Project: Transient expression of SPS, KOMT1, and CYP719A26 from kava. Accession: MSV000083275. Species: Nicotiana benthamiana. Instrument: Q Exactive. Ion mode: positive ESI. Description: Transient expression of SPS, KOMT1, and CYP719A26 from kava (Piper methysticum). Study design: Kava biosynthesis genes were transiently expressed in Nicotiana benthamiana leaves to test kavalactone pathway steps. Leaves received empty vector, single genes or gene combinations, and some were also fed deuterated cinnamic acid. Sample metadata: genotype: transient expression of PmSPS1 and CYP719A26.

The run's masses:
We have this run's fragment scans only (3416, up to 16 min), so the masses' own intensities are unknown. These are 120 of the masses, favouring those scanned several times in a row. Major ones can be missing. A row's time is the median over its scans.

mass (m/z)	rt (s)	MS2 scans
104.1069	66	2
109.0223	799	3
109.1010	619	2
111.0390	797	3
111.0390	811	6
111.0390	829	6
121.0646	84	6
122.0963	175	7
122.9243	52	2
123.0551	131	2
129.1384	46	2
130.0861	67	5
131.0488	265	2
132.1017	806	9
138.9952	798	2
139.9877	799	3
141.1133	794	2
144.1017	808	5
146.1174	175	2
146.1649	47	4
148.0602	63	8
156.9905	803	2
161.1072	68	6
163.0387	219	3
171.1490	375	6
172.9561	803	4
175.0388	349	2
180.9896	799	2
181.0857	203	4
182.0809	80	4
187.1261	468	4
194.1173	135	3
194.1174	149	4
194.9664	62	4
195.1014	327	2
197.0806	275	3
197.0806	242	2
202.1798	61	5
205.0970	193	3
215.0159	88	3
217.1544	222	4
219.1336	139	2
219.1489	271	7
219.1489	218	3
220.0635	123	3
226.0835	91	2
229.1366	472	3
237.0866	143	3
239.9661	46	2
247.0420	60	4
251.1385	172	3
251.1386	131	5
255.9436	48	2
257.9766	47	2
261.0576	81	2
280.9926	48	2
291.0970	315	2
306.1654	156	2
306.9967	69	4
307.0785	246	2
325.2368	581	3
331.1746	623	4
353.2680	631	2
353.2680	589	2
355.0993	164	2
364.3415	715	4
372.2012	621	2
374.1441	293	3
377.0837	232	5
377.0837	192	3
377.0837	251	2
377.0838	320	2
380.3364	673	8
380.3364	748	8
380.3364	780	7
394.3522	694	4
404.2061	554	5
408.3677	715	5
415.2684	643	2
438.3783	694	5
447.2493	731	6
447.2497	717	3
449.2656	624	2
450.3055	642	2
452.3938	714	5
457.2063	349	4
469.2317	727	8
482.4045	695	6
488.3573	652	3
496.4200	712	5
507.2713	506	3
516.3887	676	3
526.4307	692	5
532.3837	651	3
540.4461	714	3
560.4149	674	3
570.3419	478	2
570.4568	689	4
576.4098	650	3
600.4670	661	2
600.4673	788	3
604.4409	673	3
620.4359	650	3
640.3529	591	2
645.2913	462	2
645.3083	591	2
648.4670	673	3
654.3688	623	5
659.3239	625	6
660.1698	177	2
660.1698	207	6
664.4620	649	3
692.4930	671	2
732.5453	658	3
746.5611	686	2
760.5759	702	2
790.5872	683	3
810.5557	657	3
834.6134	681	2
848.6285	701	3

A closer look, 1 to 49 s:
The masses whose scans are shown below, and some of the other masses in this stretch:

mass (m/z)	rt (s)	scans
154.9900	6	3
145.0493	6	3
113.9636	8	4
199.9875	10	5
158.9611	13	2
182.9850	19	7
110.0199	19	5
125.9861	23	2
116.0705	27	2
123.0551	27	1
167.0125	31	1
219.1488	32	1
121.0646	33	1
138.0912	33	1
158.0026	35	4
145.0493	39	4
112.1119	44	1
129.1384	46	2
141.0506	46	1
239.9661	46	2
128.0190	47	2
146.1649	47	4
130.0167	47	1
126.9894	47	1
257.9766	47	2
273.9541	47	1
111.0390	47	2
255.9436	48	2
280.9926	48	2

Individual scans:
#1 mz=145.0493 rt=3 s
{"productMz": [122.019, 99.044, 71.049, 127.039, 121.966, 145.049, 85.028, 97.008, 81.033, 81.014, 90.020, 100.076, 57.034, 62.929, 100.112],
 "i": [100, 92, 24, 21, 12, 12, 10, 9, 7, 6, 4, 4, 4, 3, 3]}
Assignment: The ion is C6H9O4+.
Annotated peaks: 145.049 = C6H9O4+ (precursor); 127.039 = C6H7O3+ (loss of H2O); 99.044 = C5H7O2+ (loss of CH2O2); 85.028 = C4H5O2+ (loss of C2H4O2); 81.033 = C5H5O+ (loss of CH2O2 + H2O); 71.049 = C4H7O+ (loss of C2H2O3)

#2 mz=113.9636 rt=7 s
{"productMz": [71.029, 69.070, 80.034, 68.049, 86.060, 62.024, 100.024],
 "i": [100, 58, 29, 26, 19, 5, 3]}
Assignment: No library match. Formula: undetermined.

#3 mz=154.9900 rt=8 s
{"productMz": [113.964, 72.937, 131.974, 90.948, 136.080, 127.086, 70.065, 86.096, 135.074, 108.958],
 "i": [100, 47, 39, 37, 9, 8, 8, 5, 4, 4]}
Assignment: Reads as iron adduct ion (FeC4H7N2O+).

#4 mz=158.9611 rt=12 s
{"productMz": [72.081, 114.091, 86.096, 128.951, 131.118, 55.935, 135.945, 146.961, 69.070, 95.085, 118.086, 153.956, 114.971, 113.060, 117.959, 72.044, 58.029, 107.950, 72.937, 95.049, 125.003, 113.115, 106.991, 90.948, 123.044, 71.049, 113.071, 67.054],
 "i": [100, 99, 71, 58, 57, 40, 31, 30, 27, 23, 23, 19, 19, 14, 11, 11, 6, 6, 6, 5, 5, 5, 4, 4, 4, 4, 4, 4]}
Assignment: Reads as iron adduct ion (FeC3H5NO3+). A better scan would help confirm this.

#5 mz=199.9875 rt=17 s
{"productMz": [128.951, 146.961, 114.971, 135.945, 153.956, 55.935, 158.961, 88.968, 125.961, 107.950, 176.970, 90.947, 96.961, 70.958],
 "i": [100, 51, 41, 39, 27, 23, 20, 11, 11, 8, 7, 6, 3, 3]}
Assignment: Reads as inorganic or metal-containing ion.

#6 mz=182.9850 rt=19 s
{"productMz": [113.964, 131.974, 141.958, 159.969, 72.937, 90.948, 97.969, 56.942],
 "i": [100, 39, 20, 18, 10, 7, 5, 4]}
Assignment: Reads as inorganic or metal-containing ion.

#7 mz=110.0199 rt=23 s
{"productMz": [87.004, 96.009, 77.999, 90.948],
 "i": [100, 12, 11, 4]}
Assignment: Reads as inorganic or metal-containing ion. A better scan would help confirm this.

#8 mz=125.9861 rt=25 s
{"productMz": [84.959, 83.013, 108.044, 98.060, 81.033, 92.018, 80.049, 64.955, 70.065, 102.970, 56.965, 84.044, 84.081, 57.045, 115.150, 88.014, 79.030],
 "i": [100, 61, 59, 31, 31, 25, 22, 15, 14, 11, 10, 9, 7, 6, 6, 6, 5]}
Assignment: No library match. Formula: undetermined.

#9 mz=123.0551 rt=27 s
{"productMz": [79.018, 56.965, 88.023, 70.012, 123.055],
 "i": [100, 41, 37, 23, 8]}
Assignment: Likely formula C6H6N2O ([M+H]+, ion C6H7N2O+). Some main peaks are unassigned, so the spectrum may be mixed.

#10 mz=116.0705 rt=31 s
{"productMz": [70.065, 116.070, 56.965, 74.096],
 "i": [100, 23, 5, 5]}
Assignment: Tentatively Proline, O=C(O)C1CCCN1 (C5H9NO2, [M+H]+). Likely class: Carboxylic acids and derivatives.
Annotated peaks: 116.070 = C5H10NO2+ (precursor); 70.065 = C4H8N+ (loss of CH2O2)
Ranked candidates for C5H9NO2 [M+H]+: 0.61 Proline, O=C(O)C1CCCN1; 0.39 not listed

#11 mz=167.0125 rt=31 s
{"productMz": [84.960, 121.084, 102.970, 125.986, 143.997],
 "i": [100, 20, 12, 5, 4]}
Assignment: Reads as inorganic or metal-containing ion. A better scan would help confirm this.

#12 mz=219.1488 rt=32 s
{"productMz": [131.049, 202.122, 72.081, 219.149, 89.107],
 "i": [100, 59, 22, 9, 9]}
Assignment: Tentatively Cinnamoyl putrescin, NCCCCNC(=O)C=Cc1ccccc1 (C13H18N2O, [M+H]+).
Annotated peaks: 219.149 = C13H19N2O+ (precursor); 202.122 = C13H16NO+ (loss of NH3); 131.049 = C9H7O+ (loss of C4H12N2); 89.107 = C4H13N2+; 72.081 = C4H10N+
Ranked candidates for C13H18N2O [M+H]+: 0.67 Cinnamoyl putrescin, NCCCCNC(=O)C=Cc1ccccc1; 0.33 not listed

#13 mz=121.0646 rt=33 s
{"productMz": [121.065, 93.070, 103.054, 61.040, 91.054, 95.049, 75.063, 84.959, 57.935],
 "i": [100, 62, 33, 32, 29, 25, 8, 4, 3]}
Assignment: The ion is C8H9O+.
Annotated peaks: 121.065 = C8H9O+ (precursor); 103.054 = C8H7+ (loss of H2O); 95.049 = C6H7O+ (loss of C2H2); 93.070 = C7H9+ (loss of CO); 91.054 = C7H7+ (loss of CH2O)

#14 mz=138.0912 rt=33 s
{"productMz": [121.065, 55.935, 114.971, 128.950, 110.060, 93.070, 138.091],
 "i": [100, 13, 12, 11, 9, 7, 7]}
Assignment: The ion is C8H12NO+.
Annotated peaks: 138.091 = C8H12NO+ (precursor); 121.065 = C8H9O+ (loss of NH3); 110.060 = C6H8NO+ (loss of C2H4); 93.070 = C7H9+ (loss of CH3NO)

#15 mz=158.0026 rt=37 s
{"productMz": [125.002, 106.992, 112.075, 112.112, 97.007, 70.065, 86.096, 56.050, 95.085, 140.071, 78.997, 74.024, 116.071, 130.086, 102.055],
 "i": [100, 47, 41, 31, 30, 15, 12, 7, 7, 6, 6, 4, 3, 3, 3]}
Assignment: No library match. Formula: undetermined.

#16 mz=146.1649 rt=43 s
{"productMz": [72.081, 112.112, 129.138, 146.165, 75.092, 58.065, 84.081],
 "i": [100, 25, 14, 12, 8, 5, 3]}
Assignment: Putatively spermidine (C7H19N3, [M+H]+): C(CCN)NCCCCN.
Annotated peaks: 146.165 = C7H20N3+ (precursor); 129.138 = C7H17N2+ (loss of NH3); 75.092 = C3H11N2+ (loss of C4H9N); 72.081 = C4H10N+ from *CCCCN; 58.065 = C3H8N+ (loss of C4H12N2)

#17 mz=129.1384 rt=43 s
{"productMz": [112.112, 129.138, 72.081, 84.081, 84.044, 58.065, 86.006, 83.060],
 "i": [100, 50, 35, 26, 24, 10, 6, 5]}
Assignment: Appears at about the same time as scan 16, and together they fit one molecule, C7H19N3, as [M+H]+ there and [M+H-NH3]+ here. So this ion is probably C7H17N2+.
Annotated peaks: 129.138 = C7H17N2+ (precursor); 112.112 = C7H14N+ (loss of NH3); 84.081 = C5H10N+ (loss of C2H7N); 72.081 = C4H10N+ (loss of C3H7N); 58.065 = C3H8N+ (loss of C4H9N)
Ranked candidates for C7H16N2 [M+H]+: 0.28 3-pyrrolidin-1-ylpropan-1-amine, NCCCN1CCCC1; 0.04 3-(butylideneamino)propan-1-amine, CCCC=NCCCN; 0.68 not listed

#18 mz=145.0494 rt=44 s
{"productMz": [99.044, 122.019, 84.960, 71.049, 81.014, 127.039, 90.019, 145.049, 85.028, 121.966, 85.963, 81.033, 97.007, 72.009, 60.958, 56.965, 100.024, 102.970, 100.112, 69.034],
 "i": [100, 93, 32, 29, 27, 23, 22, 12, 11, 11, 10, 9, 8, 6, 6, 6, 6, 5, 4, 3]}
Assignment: Tentative composition C6H9O4+. Some main peaks are unassigned, so the spectrum may be mixed.

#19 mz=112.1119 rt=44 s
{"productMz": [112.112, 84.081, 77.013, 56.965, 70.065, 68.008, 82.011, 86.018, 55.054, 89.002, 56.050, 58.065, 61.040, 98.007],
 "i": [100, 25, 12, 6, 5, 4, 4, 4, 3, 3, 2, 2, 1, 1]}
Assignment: The ion is C7H14N+. May be an in-source fragment.
Annotated peaks: 112.112 = C7H14N+ (precursor); 84.081 = C5H10N+ (loss of C2H4); 70.065 = C4H8N+ (loss of C3H6); 58.065 = C3H8N+ (loss of C4H6); 56.050 = C3H6N+ (loss of C4H8); 55.054 = C4H7+ (loss of C3H7N)

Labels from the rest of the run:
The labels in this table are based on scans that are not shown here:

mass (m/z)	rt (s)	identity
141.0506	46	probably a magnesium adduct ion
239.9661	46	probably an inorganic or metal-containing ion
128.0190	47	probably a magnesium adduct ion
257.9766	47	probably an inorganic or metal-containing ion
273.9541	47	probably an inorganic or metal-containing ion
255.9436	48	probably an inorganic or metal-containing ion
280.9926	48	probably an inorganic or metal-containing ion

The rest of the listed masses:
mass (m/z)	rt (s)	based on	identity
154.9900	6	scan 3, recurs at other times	probably an iron adduct ion (perhaps background, or a peak's tail)
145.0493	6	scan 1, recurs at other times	C6H9O4+ (perhaps background, or a peak's tail)
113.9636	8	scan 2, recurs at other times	unknown (perhaps background, or a peak's tail)
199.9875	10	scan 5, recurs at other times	probably an inorganic or metal-containing ion (perhaps background, or a peak's tail)
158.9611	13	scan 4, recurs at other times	probably an iron adduct ion (perhaps background, or a peak's tail)
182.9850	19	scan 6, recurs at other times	probably an inorganic or metal-containing ion (perhaps background, or a peak's tail)
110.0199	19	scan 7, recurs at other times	probably an inorganic or metal-containing ion (perhaps background, or a peak's tail)
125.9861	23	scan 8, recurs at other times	unknown (perhaps background, or a peak's tail)
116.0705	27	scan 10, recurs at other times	tentatively Proline, C5H9NO2 [M+H]+ (perhaps background, or a peak's tail)
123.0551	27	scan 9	probably C6H6N2O [M+H]+ (the spectrum may be mixed)
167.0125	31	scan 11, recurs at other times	probably an inorganic or metal-containing ion (perhaps background, or a peak's tail)
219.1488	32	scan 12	tentatively Cinnamoyl putrescin, C13H18N2O [M+H]+
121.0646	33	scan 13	C8H9O+
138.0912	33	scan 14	C8H12NO+
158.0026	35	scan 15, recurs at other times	unknown (perhaps background, or a peak's tail)
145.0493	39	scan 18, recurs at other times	tentatively C6H9O4+ (the spectrum may be mixed) (perhaps background, or a peak's tail)
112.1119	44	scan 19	C7H14N+
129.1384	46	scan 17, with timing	probably [M+H-NH3]+ of the molecule that gives 146.1649 (putatively spermidine)
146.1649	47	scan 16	putatively spermidine, C7H19N3 [M+H]+
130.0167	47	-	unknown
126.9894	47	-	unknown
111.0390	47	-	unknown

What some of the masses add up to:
- At 47 s, 2 masses probably come from one molecule, putatively spermidine (C7H19N3): 146.1649 [M+H]+ and 129.1384 [M+H-NH3]+.